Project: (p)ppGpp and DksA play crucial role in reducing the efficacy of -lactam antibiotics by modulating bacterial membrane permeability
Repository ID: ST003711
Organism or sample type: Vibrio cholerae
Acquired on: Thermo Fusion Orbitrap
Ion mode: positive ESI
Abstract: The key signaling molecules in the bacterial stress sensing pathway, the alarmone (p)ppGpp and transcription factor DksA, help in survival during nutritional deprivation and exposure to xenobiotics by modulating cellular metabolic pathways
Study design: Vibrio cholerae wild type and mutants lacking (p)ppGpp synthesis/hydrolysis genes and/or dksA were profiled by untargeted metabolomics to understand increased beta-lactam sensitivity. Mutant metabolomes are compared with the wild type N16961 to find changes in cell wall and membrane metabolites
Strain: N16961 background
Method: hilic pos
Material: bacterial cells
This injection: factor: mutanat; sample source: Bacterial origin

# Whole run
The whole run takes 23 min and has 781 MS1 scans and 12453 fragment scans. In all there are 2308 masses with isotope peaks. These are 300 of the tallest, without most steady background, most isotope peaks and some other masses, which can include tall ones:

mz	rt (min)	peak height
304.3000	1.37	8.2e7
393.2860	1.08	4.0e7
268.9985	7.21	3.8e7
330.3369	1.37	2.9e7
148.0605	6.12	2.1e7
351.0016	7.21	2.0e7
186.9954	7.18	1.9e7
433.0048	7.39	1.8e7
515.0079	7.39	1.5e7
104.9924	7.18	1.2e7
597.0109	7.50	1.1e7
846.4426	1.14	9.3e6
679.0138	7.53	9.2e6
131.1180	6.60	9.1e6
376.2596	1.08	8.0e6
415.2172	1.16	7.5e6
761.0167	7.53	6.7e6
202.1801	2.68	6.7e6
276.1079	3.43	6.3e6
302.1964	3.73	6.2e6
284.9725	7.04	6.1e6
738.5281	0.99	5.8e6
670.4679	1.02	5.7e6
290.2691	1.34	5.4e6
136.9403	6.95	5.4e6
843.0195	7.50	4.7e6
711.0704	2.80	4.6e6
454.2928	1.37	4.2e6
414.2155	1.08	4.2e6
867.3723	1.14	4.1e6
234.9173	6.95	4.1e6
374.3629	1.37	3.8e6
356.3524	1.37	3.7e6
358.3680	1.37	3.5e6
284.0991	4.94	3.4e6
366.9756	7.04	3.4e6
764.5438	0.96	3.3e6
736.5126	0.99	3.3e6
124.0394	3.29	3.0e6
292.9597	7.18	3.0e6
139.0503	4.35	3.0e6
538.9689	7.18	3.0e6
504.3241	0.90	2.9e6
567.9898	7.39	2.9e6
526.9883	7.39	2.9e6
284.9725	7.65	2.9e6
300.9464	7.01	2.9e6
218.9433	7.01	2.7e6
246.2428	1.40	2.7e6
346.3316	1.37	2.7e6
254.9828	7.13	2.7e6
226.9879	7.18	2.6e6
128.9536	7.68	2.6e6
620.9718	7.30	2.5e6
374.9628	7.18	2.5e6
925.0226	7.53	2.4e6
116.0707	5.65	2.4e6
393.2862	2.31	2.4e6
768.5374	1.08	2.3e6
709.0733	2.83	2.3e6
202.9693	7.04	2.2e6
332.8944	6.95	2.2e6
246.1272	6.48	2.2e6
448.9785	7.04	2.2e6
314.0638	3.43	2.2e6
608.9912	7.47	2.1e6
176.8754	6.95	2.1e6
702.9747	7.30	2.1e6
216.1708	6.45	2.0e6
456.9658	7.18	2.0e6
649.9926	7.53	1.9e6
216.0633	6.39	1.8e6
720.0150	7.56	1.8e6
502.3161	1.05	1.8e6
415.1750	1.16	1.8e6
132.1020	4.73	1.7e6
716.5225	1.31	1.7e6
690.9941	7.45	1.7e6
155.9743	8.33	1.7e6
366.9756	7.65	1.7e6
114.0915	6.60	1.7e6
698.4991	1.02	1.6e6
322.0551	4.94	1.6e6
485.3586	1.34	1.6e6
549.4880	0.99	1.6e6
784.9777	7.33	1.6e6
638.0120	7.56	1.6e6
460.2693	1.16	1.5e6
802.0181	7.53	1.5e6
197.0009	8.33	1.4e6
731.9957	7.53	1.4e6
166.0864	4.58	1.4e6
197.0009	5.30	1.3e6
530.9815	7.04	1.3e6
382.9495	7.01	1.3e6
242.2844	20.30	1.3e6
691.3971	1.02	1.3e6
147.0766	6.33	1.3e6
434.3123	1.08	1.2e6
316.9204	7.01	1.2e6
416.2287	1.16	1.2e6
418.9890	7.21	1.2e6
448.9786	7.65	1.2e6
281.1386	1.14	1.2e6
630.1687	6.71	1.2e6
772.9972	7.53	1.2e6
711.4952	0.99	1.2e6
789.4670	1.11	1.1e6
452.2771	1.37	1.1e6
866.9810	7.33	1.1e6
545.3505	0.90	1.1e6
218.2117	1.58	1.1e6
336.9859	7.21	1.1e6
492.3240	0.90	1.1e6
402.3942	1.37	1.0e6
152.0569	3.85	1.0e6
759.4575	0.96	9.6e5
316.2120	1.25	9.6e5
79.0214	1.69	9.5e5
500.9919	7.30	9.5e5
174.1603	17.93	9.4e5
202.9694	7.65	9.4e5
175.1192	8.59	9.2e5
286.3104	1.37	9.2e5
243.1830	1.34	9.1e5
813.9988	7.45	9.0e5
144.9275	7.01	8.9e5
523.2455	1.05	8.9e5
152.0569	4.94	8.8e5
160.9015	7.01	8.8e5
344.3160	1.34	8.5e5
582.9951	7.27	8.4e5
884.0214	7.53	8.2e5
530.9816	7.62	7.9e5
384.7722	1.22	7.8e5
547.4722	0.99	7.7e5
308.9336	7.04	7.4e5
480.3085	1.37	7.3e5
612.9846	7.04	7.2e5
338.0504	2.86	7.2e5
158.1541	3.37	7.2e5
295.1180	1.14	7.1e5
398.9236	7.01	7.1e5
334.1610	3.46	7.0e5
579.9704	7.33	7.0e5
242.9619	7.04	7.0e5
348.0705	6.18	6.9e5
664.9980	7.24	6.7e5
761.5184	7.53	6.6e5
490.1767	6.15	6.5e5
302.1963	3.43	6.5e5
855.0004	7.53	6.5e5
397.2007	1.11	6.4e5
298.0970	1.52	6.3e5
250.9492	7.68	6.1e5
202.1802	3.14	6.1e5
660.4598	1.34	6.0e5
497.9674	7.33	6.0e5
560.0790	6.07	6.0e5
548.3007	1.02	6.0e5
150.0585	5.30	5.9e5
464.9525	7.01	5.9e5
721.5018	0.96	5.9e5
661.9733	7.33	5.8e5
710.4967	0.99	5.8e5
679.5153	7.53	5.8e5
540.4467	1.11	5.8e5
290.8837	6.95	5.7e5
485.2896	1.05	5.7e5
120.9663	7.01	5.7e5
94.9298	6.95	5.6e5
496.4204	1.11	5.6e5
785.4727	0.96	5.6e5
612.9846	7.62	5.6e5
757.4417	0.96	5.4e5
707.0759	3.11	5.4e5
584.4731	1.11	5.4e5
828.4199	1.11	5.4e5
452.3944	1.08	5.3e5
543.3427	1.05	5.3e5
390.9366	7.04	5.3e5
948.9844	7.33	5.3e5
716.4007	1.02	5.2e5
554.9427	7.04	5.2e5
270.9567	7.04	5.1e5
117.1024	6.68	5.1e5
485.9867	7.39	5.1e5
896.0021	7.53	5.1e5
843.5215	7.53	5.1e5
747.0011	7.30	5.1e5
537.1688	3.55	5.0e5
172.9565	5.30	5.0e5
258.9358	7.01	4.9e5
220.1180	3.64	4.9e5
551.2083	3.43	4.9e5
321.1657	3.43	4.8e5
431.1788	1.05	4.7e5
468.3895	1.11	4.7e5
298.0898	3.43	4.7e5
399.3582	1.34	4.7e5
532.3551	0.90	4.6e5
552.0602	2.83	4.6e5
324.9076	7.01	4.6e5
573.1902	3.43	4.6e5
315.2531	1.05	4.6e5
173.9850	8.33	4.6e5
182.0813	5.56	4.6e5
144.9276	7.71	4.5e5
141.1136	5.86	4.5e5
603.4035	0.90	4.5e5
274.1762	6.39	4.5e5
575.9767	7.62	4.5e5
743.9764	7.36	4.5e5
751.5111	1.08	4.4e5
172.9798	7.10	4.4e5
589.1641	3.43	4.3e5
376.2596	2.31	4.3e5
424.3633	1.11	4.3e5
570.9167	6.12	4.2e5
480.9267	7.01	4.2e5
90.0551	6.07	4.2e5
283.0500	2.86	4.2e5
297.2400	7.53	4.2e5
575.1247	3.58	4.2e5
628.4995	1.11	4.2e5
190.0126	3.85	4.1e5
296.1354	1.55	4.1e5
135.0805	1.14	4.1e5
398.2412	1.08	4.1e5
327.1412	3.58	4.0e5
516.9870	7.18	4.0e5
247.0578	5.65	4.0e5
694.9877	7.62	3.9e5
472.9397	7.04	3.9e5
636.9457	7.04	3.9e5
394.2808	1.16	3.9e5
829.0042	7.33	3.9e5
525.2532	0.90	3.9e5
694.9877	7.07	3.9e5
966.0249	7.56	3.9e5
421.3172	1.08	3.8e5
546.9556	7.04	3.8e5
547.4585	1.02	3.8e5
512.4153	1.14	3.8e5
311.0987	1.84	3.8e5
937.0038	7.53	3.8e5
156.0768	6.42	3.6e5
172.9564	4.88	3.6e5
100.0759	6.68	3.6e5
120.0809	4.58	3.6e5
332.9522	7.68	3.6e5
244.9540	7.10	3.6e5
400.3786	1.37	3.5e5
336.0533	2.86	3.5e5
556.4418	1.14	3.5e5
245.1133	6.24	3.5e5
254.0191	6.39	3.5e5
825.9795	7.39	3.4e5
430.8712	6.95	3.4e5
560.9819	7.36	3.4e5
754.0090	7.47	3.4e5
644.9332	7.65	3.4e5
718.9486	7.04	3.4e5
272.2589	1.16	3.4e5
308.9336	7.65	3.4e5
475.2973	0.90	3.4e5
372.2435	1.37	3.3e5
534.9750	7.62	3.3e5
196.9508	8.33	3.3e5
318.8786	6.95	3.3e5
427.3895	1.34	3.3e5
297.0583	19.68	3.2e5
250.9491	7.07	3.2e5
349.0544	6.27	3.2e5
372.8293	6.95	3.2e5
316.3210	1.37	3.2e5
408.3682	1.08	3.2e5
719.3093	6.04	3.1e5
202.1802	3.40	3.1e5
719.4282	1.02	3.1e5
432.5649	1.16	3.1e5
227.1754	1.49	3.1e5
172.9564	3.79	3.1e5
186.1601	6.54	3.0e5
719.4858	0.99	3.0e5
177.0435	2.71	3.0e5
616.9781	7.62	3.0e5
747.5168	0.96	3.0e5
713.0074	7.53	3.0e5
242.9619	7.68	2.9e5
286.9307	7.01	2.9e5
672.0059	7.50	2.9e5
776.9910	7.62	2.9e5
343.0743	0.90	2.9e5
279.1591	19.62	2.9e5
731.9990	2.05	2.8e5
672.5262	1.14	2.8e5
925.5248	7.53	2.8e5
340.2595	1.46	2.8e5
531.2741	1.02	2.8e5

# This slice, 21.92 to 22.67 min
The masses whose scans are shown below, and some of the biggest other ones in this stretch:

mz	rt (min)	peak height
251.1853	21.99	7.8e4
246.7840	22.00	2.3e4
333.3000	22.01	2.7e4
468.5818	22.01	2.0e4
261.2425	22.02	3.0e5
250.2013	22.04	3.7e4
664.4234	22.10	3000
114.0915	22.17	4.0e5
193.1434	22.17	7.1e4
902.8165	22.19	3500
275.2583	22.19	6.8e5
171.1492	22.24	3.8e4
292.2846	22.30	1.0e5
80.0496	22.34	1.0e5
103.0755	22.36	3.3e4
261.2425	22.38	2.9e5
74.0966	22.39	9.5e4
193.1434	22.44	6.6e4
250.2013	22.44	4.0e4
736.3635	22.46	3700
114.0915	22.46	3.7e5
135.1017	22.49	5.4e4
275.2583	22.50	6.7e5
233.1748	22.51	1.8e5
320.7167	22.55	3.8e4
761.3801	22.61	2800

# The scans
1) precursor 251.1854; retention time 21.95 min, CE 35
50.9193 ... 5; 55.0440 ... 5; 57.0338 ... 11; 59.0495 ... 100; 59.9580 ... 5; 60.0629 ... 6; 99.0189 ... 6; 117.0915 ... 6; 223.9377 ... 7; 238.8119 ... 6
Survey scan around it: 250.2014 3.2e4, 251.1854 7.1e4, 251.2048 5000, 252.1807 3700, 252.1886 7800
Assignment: Tentatively Tetrapropylene glycol, CC(O)COC(C)COC(C)COC(C)CO or a related isomer (C12H26O5, [M+H]+). Likely class: Organooxygen compounds.
Ranked candidates for C12H26O5 [M+H]+:
- Tetrapropylene glycol, CC(O)COC(C)COC(C)COC(C)CO: 0.32
- CC(O)COCC(C)OC(C)COCC(C)O: 0.07
- 1-[2-[2-(2-hydroxypropoxy)propoxy]propoxy]propan-2-ol, CC(O)COCC(C)OCC(C)OCC(C)O: 0.06
- 3-[3-[3-(3-hydroxypropoxy)propoxy]propoxy]propan-1-ol, OCCCOCCCOCCCOCCCO: 0.04
- something else: 0.51
Fragment ions:
- 57.0338 = C3H5O+
- 59.0495 = C3H7O+
- 117.0915 = C6H13O2+

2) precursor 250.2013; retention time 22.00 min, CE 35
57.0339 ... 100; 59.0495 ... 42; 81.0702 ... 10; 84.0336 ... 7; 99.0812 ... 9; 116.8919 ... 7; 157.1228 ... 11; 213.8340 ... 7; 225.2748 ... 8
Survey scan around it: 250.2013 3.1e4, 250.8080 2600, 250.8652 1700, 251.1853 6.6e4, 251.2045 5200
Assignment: Best ion formula, uncertain: C12H28NO4+.
Ranked candidates for C12H24O4 [M+NH4]+:
- C=CCOCC(C)OCC(C)OCC(C)O: 0.31
- 2-[2-(2-prop-2-enoxypropoxy)propoxy]propan-1-ol, C=CCOC(C)COC(C)COC(C)CO: 0.05
- something else: 0.64
Fragment ions:
- 57.0339 = C3H5O+
- 59.0495 = C3H7O+
- 81.0702 = C6H9+
- 99.0812 = C6H11O+
- 157.1228 = C9H17O2+

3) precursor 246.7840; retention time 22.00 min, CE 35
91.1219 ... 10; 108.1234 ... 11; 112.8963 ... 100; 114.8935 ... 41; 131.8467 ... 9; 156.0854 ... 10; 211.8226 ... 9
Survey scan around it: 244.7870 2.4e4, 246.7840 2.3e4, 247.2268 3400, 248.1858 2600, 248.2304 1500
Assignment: Reads as inorganic or metal-containing ion. A better scan would help confirm this.

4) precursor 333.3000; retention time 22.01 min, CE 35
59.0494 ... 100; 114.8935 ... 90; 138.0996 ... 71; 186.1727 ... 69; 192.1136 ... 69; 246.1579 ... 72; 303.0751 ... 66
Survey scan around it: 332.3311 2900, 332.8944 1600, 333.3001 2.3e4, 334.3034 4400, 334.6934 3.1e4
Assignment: Best ion formula, uncertain: C19H41O4+. A better scan would help confirm this. Much of the strong signal is not assigned to this ion.

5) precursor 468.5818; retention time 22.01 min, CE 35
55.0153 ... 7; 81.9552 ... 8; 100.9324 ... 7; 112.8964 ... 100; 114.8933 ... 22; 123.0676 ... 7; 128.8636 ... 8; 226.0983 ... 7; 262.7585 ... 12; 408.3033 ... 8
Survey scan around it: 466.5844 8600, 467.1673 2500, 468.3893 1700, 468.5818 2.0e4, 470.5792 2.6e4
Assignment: Reads as inorganic or metal-containing ion.

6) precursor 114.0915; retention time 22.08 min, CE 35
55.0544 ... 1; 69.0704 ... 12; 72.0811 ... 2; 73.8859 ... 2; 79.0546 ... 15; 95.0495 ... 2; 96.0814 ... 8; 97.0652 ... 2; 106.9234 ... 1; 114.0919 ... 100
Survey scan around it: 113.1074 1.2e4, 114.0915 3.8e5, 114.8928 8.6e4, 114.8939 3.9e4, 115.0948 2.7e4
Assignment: The ion is C6H12NO+.
Fragment ions:
- 55.0544 = C4H7+
- 69.0704 = C5H9+
- 72.0811 = C4H10N+
- 79.0546 = C6H7+
- 96.0814 = C6H10N+
- 97.0652 = C6H9O+
- 114.0919 = C6H12NO+ precursor

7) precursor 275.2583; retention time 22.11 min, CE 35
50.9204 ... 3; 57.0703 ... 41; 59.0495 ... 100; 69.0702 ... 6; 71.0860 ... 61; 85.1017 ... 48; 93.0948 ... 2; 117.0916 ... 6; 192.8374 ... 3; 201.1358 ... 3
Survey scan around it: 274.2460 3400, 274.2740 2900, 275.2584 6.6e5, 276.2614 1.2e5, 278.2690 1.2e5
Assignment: C16H35O3+; most likely C16H34O3 as [M+H]+. No structure assigned.
Ranked candidates for C16H34O3 [M+H]+:
- 1-(1-decoxypropan-2-yloxy)propan-2-ol, CCCCCCCCCCOCC(C)OCC(C)O: 0.11
- CC(C)CCCC(C)CCOCC(C)OCC(C)O (in silico): 0.08
- something else: 0.81
Fragment ions:
- 57.0703 = C4H9+
- 59.0495 = C3H7O+
- 69.0702 = C5H9+
- 71.0860 = C5H11+
- 85.1017 = C6H13+
- 117.0916 = C6H13O2+

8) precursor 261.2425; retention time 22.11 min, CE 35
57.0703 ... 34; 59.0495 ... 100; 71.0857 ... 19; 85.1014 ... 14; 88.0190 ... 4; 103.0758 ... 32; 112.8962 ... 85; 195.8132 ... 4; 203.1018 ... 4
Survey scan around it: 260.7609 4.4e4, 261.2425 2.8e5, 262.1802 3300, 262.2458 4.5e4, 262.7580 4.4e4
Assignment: C15H33O3+; most likely C15H32O3 as [M+H]+. No structure assigned. Likely class: Organooxygen compounds.
Ranked candidates for C15H32O3 [M+H]+:
- 1-[2-(2-methoxyethoxy)ethoxy]decane, CCCCCCCCCCOCCOCCOC: 0.45
- something else: 0.55
Fragment ions:
- 57.0703 = C4H9+
- 59.0495 = C3H7O+
- 71.0857 = C5H11+
- 85.1014 = C6H13+
- 103.0758 = C5H11O2+

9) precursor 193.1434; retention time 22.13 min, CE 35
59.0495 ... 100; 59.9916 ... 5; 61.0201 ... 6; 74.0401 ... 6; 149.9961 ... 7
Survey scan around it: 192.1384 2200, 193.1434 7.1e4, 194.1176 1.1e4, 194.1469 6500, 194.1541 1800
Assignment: The ion is C9H21O4+.
Fragment ions:
- 59.0495 = C3H7O+

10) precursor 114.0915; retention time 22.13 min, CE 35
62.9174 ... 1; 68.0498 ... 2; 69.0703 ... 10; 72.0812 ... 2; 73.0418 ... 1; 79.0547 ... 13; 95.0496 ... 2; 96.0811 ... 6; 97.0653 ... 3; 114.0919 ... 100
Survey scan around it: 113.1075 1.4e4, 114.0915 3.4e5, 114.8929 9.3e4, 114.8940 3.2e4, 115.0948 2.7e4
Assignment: C6H12NO+; most likely C6H11NO as [M+H]+. No structure assigned.
Ranked candidates for C6H11NO [M+H]+:
- Caprolactam, OC1=NCCCCC1: 0.36
- something else: 0.64
Fragment ions:
- 68.0498 = C4H6N+
- 69.0703 = C5H9+
- 72.0812 = C4H10N+
- 79.0547 = C6H7+
- 96.0811 = C6H10N+
- 97.0653 = C6H9O+
- 114.0919 = C6H12NO+ precursor

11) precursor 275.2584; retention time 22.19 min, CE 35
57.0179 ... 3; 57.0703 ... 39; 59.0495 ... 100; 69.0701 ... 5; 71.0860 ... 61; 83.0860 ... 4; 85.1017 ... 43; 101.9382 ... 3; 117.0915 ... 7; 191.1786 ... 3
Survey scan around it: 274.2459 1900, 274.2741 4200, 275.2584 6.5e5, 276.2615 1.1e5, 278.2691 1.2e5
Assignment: C16H35O3+; most likely C16H34O3 as [M+H]+. No structure assigned.
Ranked candidates for C16H34O3 [M+H]+:
- 1-(1-decoxypropan-2-yloxy)propan-2-ol, CCCCCCCCCCOCC(C)OCC(C)O: 0.11
- CC(C)CCCC(C)CCOCC(C)OCC(C)O (in silico): 0.08
- something else: 0.81
Fragment ions:
- 57.0703 = C4H9+
- 59.0495 = C3H7O+
- 69.0701 = C5H9+
- 71.0860 = C5H11+
- 85.1017 = C6H13+
- 117.0915 = C6H13O2+

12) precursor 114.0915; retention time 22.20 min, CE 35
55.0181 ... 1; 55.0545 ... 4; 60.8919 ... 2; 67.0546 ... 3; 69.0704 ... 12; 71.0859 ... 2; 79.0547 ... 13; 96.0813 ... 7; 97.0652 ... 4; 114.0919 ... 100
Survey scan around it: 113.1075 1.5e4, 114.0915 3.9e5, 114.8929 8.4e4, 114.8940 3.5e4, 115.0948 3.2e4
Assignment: The ion is C6H12NO+.
Fragment ions:
- 55.0181 = C3H3O+
- 55.0545 = C4H7+
- 67.0546 = C5H7+
- 69.0704 = C5H9+
- 71.0859 = C5H11+
- 79.0547 = C6H7+
- 96.0813 = C6H10N+
- 97.0652 = C6H9O+
- 114.0919 = C6H12NO+ precursor

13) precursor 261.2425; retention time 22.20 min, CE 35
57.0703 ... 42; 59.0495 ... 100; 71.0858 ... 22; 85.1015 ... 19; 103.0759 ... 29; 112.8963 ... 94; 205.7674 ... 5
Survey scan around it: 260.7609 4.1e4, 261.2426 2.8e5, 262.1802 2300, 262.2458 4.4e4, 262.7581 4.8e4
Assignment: C15H33O3+; most likely C15H32O3 as [M+H]+. No structure assigned. Likely class: Organooxygen compounds.
Ranked candidates for C15H32O3 [M+H]+:
- 1-[2-(2-methoxyethoxy)ethoxy]decane, CCCCCCCCCCOCCOCCOC: 0.45
- something else: 0.55
Fragment ions:
- 57.0703 = C4H9+
- 59.0495 = C3H7O+
- 71.0858 = C5H11+
- 85.1015 = C6H13+
- 103.0759 = C5H11O2+

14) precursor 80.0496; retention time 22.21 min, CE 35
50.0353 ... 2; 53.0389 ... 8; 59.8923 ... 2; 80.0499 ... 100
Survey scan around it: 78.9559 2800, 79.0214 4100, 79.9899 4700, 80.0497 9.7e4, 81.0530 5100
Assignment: The ion is C5H6N+.
Fragment ions:
- 53.0389 = C4H5+
- 80.0499 = C5H6N+ precursor

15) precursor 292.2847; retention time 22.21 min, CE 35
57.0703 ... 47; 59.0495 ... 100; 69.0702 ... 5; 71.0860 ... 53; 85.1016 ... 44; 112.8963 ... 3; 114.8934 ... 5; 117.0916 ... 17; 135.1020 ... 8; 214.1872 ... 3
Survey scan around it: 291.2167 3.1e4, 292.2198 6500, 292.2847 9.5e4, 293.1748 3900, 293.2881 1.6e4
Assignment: C16H38NO3+; most likely C16H34O3 as [M+NH4]+. No structure assigned.
Fragment ions:
- 57.0703 = C4H9+
- 59.0495 = C3H7O+
- 69.0702 = C5H9+
- 71.0860 = C5H11+
- 85.1016 = C6H13+
- 117.0916 = C6H13O2+
- 135.1020 = C6H15O3+

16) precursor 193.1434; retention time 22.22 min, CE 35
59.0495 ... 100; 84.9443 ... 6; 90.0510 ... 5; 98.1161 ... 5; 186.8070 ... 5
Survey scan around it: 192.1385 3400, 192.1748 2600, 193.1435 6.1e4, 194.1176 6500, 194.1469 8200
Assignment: The ion is C9H21O4+.
Fragment ions:
- 59.0495 = C3H7O+

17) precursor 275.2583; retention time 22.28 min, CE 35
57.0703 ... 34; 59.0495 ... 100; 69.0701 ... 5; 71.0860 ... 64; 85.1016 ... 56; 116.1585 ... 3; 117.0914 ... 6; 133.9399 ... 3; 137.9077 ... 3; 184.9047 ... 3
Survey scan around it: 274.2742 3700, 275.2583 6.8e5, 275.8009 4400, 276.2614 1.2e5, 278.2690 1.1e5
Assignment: C16H35O3+; most likely C16H34O3 as [M+H]+. No structure assigned.
Ranked candidates for C16H34O3 [M+H]+:
- 1-(1-decoxypropan-2-yloxy)propan-2-ol, CCCCCCCCCCOCC(C)OCC(C)O: 0.11
- CC(C)CCCC(C)CCOCC(C)OCC(C)O (in silico): 0.08
- something else: 0.81
Fragment ions:
- 57.0703 = C4H9+
- 59.0495 = C3H7O+
- 69.0701 = C5H9+
- 71.0860 = C5H11+
- 85.1016 = C6H13+
- 117.0914 = C6H13O2+

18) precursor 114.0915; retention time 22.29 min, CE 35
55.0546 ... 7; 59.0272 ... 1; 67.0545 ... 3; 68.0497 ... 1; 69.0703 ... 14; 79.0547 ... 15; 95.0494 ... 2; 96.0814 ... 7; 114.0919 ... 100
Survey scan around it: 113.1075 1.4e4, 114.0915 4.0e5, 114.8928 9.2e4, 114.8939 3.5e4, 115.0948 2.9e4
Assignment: The ion is C6H12NO+.
Fragment ions:
- 55.0546 = C4H7+
- 67.0545 = C5H7+
- 68.0497 = C4H6N+
- 69.0703 = C5H9+
- 79.0547 = C6H7+
- 96.0814 = C6H10N+
- 114.0919 = C6H12NO+ precursor

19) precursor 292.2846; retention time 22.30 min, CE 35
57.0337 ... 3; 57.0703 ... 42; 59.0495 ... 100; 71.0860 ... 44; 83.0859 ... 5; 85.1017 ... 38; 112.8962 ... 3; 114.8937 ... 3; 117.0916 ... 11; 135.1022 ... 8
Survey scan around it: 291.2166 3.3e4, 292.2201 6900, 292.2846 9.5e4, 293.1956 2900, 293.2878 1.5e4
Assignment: C16H38NO3+; most likely C16H34O3 as [M+NH4]+. No structure assigned.
Fragment ions:
- 57.0703 = C4H9+
- 59.0495 = C3H7O+
- 71.0860 = C5H11+
- 83.0859 = C6H11+
- 85.1017 = C6H13+
- 117.0916 = C6H13O2+
- 135.1022 = C6H15O3+

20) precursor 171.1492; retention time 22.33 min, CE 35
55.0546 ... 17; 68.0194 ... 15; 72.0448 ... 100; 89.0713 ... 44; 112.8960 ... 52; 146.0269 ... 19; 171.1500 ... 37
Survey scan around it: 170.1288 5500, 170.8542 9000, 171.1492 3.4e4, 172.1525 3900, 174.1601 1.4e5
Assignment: C9H19N2O+; most likely C9H18N2O as [M+H]+. No structure assigned.
Ranked candidates for C9H18N2O [M+H]+:
- 3-Cyclohexyl-1,1-dimethylurea, CN(C)C(=O)NC1CCCCC1: 0.25
- something else: 0.75
Fragment ions:
- 55.0546 = C4H7+
- 72.0448 = C3H6NO+
- 89.0713 = C3H9N2O+
- 171.1500 = C9H19N2O+ precursor

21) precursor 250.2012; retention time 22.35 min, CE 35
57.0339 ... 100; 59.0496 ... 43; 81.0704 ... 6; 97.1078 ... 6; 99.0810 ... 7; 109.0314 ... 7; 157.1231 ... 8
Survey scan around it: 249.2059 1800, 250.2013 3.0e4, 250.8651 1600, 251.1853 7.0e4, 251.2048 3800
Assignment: Best ion formula, uncertain: C12H28NO4+.
Fragment ions:
- 57.0339 = C3H5O+
- 59.0496 = C3H7O+
- 81.0704 = C6H9+
- 99.0810 = C6H11O+
- 157.1231 = C9H17O2+

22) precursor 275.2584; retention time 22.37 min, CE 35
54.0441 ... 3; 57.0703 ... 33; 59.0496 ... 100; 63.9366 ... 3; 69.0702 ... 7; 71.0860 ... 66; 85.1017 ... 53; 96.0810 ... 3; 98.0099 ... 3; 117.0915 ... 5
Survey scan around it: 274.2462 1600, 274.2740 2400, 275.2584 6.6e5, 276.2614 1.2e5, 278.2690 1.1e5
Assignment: C16H35O3+; most likely C16H34O3 as [M+H]+. No structure assigned.
Ranked candidates for C16H34O3 [M+H]+:
- 1-(1-decoxypropan-2-yloxy)propan-2-ol, CCCCCCCCCCOCC(C)OCC(C)O: 0.11
- CC(C)CCCC(C)CCOCC(C)OCC(C)O (in silico): 0.08
- something else: 0.81
Fragment ions:
- 57.0703 = C4H9+
- 59.0496 = C3H7O+
- 69.0702 = C5H9+
- 71.0860 = C5H11+
- 85.1017 = C6H13+
- 117.0915 = C6H13O2+

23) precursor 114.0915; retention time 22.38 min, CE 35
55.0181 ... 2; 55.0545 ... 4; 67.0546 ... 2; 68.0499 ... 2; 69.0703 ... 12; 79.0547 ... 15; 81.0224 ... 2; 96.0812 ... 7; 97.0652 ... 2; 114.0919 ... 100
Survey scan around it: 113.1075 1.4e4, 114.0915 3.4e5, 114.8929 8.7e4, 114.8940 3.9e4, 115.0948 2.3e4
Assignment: The ion is C6H12NO+.
Fragment ions:
- 55.0181 = C3H3O+
- 55.0545 = C4H7+
- 67.0546 = C5H7+
- 68.0499 = C4H6N+
- 69.0703 = C5H9+
- 79.0547 = C6H7+
- 96.0812 = C6H10N+
- 97.0652 = C6H9O+
- 114.0919 = C6H12NO+ precursor

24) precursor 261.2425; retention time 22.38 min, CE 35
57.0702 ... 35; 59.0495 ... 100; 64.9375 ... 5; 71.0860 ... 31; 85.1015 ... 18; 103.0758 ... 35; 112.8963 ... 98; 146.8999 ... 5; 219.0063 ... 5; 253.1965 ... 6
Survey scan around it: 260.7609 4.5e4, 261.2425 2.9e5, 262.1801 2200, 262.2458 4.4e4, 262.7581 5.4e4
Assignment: C15H33O3+; most likely C15H32O3 as [M+H]+. No structure assigned. Likely class: Organooxygen compounds.
Ranked candidates for C15H32O3 [M+H]+:
- 1-[2-(2-methoxyethoxy)ethoxy]decane, CCCCCCCCCCOCCOCCOC: 0.45
- something else: 0.55
Fragment ions:
- 57.0702 = C4H9+
- 59.0495 = C3H7O+
- 71.0860 = C5H11+
- 85.1015 = C6H13+
- 103.0758 = C5H11O2+

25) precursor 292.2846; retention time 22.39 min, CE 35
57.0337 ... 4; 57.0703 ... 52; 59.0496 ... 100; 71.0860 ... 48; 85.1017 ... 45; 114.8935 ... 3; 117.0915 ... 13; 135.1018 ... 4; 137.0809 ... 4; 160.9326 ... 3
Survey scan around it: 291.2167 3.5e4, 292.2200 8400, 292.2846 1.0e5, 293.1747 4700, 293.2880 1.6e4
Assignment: C16H38NO3+; most likely C16H34O3 as [M+NH4]+. No structure assigned.
Fragment ions:
- 57.0337 = C3H5O+
- 57.0703 = C4H9+
- 59.0496 = C3H7O+
- 71.0860 = C5H11+
- 85.1017 = C6H13+
- 117.0915 = C6H13O2+
- 135.1018 = C6H15O3+

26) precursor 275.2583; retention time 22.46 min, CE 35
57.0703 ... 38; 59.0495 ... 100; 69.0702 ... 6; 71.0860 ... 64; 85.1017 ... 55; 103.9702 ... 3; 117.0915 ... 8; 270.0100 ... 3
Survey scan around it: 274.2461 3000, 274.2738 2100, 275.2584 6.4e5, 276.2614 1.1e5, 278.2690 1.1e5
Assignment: C16H35O3+; most likely C16H34O3 as [M+H]+. No structure assigned.
Ranked candidates for C16H34O3 [M+H]+:
- 1-(1-decoxypropan-2-yloxy)propan-2-ol, CCCCCCCCCCOCC(C)OCC(C)O: 0.11
- CC(C)CCCC(C)CCOCC(C)OCC(C)O (in silico): 0.08
- something else: 0.81
Fragment ions:
- 57.0703 = C4H9+
- 59.0495 = C3H7O+
- 69.0702 = C5H9+
- 71.0860 = C5H11+
- 85.1017 = C6H13+
- 117.0915 = C6H13O2+

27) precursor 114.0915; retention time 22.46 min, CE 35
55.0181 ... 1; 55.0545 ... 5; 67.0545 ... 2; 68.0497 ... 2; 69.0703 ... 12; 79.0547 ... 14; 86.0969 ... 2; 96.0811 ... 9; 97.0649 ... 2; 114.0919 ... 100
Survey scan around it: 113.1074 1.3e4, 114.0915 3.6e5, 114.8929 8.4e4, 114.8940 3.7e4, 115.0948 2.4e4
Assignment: The ion is C6H12NO+.
Fragment ions:
- 55.0181 = C3H3O+
- 55.0545 = C4H7+
- 67.0545 = C5H7+
- 68.0497 = C4H6N+
- 69.0703 = C5H9+
- 79.0547 = C6H7+
- 86.0969 = C5H12N+
- 96.0811 = C6H10N+
- 97.0649 = C6H9O+
- 114.0919 = C6H12NO+ precursor

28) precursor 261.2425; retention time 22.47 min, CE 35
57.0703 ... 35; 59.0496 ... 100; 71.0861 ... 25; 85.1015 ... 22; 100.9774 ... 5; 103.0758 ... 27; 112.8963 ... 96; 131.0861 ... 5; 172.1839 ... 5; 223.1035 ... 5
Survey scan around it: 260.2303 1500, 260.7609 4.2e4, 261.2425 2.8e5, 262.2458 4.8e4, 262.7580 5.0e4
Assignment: C15H33O3+; most likely C15H32O3 as [M+H]+. No structure assigned. Likely class: Organooxygen compounds.
Ranked candidates for C15H32O3 [M+H]+:
- 1-[2-(2-methoxyethoxy)ethoxy]decane, CCCCCCCCCCOCCOCCOC: 0.45
- something else: 0.55
Fragment ions:
- 57.0703 = C4H9+
- 59.0496 = C3H7O+
- 71.0861 = C5H11+
- 85.1015 = C6H13+
- 103.0758 = C5H11O2+

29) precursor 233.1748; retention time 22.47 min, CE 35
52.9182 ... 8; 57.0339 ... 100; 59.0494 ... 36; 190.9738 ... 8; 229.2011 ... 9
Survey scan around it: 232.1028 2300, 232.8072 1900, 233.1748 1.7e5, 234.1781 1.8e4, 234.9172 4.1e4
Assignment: The ion is C12H25O4+.
Ranked candidates:
- 3-[3-(3-prop-2-enoxypropoxy)propoxy]propan-1-ol, C=CCOCCCOCCCOCCCO as [M+H]+: 0.10
- Tetrapropylene glycol, CC(O)COC(C)COC(C)COC(C)CO as [M+H-H2O]+: 0.05
- something else: 0.85
Fragment ions:
- 57.0339 = C3H5O+
- 59.0494 = C3H7O+

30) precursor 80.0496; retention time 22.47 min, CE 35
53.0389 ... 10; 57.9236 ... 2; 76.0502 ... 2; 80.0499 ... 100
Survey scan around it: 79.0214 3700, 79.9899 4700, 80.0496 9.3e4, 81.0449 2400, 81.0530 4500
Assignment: The ion is C5H6N+.
Fragment ions:
- 53.0389 = C4H5+
- 80.0499 = C5H6N+ precursor

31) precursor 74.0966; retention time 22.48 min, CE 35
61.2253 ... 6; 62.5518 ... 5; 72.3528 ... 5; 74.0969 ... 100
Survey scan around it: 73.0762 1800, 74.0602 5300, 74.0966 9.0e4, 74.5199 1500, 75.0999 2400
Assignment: Best ion formula, uncertain: C4H12N+. A better scan would help confirm this.

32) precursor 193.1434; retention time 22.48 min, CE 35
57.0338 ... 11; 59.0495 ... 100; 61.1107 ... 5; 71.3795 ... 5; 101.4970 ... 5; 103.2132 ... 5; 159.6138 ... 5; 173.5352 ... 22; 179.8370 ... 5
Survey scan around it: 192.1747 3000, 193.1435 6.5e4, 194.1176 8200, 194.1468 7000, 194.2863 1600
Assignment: The ion is C9H21O4+.
Fragment ions:
- 57.0338 = C3H5O+
- 59.0495 = C3H7O+

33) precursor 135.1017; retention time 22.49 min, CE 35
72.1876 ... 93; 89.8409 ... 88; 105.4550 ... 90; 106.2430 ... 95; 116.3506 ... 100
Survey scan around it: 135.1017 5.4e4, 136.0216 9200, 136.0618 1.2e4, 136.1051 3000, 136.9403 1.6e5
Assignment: The ion is C6H15O3+. A better scan would help confirm this. Much of the strong signal is not assigned to this ion.

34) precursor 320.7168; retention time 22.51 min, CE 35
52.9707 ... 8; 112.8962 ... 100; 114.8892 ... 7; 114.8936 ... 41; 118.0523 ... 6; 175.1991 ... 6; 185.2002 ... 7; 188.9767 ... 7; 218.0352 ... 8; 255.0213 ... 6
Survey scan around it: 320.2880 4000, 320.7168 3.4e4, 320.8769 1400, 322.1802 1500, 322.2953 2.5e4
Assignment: Reads as inorganic or metal-containing ion. A better scan would help confirm this.

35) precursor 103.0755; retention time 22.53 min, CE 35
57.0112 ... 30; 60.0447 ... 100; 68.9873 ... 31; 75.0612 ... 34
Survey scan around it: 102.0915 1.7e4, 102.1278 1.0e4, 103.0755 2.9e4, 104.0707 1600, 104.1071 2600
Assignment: C5H11O2+; most likely C5H10O2 as [M+H]+. No structure assigned. Much of the strong signal is not assigned to this ion.

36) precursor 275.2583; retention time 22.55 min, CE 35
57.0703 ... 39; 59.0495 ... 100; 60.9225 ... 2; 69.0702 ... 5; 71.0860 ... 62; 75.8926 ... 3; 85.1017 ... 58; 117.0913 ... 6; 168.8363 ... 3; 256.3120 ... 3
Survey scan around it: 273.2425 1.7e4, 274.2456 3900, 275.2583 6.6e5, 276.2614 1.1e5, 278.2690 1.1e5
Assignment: C16H35O3+; most likely C16H34O3 as [M+H]+. No structure assigned.
Ranked candidates for C16H34O3 [M+H]+:
- 1-(1-decoxypropan-2-yloxy)propan-2-ol, CCCCCCCCCCOCC(C)OCC(C)O: 0.11
- CC(C)CCCC(C)CCOCC(C)OCC(C)O (in silico): 0.08
- something else: 0.81
Fragment ions:
- 57.0703 = C4H9+
- 59.0495 = C3H7O+
- 69.0702 = C5H9+
- 71.0860 = C5H11+
- 85.1017 = C6H13+
- 117.0913 = C6H13O2+

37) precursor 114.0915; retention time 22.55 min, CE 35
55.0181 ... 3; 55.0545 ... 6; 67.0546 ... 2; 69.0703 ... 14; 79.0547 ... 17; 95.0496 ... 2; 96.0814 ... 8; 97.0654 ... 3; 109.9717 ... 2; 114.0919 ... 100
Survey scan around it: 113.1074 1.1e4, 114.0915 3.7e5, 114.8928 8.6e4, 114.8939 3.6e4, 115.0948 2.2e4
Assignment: The ion is C6H12NO+.
Fragment ions:
- 55.0181 = C3H3O+
- 55.0545 = C4H7+
- 67.0546 = C5H7+
- 69.0703 = C5H9+
- 79.0547 = C6H7+
- 96.0814 = C6H10N+
- 97.0654 = C6H9O+
- 114.0919 = C6H12NO+ precursor

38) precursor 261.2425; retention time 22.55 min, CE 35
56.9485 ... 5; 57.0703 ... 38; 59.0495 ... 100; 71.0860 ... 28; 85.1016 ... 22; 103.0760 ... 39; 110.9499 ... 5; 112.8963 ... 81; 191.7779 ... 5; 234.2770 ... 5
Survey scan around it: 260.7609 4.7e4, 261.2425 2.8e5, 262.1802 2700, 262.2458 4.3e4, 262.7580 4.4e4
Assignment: C15H33O3+; most likely C15H32O3 as [M+H]+. No structure assigned. Likely class: Organooxygen compounds.
Ranked candidates for C15H32O3 [M+H]+:
- 1-[2-(2-methoxyethoxy)ethoxy]decane, CCCCCCCCCCOCCOCCOC: 0.45
- something else: 0.55
Fragment ions:
- 57.0703 = C4H9+
- 59.0495 = C3H7O+
- 71.0860 = C5H11+
- 85.1016 = C6H13+
- 103.0760 = C5H11O2+

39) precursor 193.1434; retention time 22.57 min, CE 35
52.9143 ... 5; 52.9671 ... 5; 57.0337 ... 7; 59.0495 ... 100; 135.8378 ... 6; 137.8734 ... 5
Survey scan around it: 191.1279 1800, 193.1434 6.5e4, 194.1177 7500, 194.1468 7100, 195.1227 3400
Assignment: The ion is C9H21O4+.
Ranked candidates for C9H20O4 [M+H]+:
- 2-[2-(2-hydroxypropoxy)propoxy]propan-1-ol, CC(O)COC(C)COC(C)CO: 0.20
- CC(CO)OCCCOCCCO (in silico): 0.04
- 2-[2-(1-hydroxypropan-2-yloxy)propoxy]propan-1-ol, CC(CO)OCC(C)OC(C)CO: 0.03
- something else: 0.73
Fragment ions:
- 57.0337 = C3H5O+
- 59.0495 = C3H7O+

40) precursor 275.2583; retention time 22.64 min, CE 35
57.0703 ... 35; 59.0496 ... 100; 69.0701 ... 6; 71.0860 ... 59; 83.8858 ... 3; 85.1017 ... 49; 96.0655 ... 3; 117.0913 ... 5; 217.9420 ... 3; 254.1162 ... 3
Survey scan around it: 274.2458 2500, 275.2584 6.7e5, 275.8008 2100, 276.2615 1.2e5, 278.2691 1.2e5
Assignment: C16H35O3+; most likely C16H34O3 as [M+H]+. No structure assigned.
Ranked candidates for C16H34O3 [M+H]+:
- 1-(1-decoxypropan-2-yloxy)propan-2-ol, CCCCCCCCCCOCC(C)OCC(C)O: 0.11
- CC(C)CCCC(C)CCOCC(C)OCC(C)O (in silico): 0.08
- something else: 0.81
Fragment ions:
- 57.0703 = C4H9+
- 59.0496 = C3H7O+
- 69.0701 = C5H9+
- 71.0860 = C5H11+
- 85.1017 = C6H13+
- 117.0913 = C6H13O2+

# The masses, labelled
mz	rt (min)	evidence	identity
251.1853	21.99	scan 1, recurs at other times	tentatively Tetrapropylene glycol or an isomer, C12H26O5 [M+H]+, usually a lab contaminant (perhaps background, or a peak's tail)
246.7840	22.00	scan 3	probably an inorganic or metal-containing ion
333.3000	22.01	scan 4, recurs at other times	tentatively C19H41O4+ (the spectrum may be mixed) (perhaps background, or a peak's tail)
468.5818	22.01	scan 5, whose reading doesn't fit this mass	not assigned
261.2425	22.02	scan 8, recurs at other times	probably C15H32O3 [M+H]+ (perhaps background, or a peak's tail)
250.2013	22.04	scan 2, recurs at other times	tentatively C12H28NO4+ (perhaps background, or a peak's tail)
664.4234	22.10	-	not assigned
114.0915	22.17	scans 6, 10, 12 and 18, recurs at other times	probably C6H11NO [M+H]+ (perhaps background, or a peak's tail)
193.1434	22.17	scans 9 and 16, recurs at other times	C9H21O4+ (perhaps background, or a peak's tail)
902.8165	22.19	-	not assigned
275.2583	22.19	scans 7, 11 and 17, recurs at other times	probably C16H34O3 [M+H]+ (perhaps background, or a peak's tail)
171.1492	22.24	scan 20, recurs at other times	probably C9H18N2O [M+H]+ (perhaps background, or a peak's tail)
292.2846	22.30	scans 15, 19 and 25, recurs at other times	probably C16H34O3 [M+NH4]+ (perhaps background, or a peak's tail)
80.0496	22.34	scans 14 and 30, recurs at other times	C5H6N+ (perhaps background, or a peak's tail)
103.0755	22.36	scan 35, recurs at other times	probably C5H10O2 [M+H]+ (the spectrum may be mixed) (perhaps background, or a peak's tail)
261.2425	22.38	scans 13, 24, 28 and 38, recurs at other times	probably C15H32O3 [M+H]+ (perhaps background, or a peak's tail)
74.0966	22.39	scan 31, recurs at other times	tentatively C4H12N+ (perhaps background, or a peak's tail)
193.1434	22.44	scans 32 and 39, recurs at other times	C9H21O4+ (perhaps background, or a peak's tail)
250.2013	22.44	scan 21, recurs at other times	tentatively C12H28NO4+ (perhaps background, or a peak's tail)
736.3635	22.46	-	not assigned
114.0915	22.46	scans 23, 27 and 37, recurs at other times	C6H12NO+ (perhaps background, or a peak's tail)
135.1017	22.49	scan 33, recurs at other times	probably C6H15O3+ (the spectrum may be mixed) (perhaps background, or a peak's tail)
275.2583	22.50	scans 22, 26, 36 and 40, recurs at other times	probably C16H34O3 [M+H]+ (perhaps background, or a peak's tail)
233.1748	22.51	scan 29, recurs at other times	C12H25O4+ (perhaps background, or a peak's tail)
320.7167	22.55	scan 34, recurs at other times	probably an inorganic or metal-containing ion (perhaps background, or a peak's tail)
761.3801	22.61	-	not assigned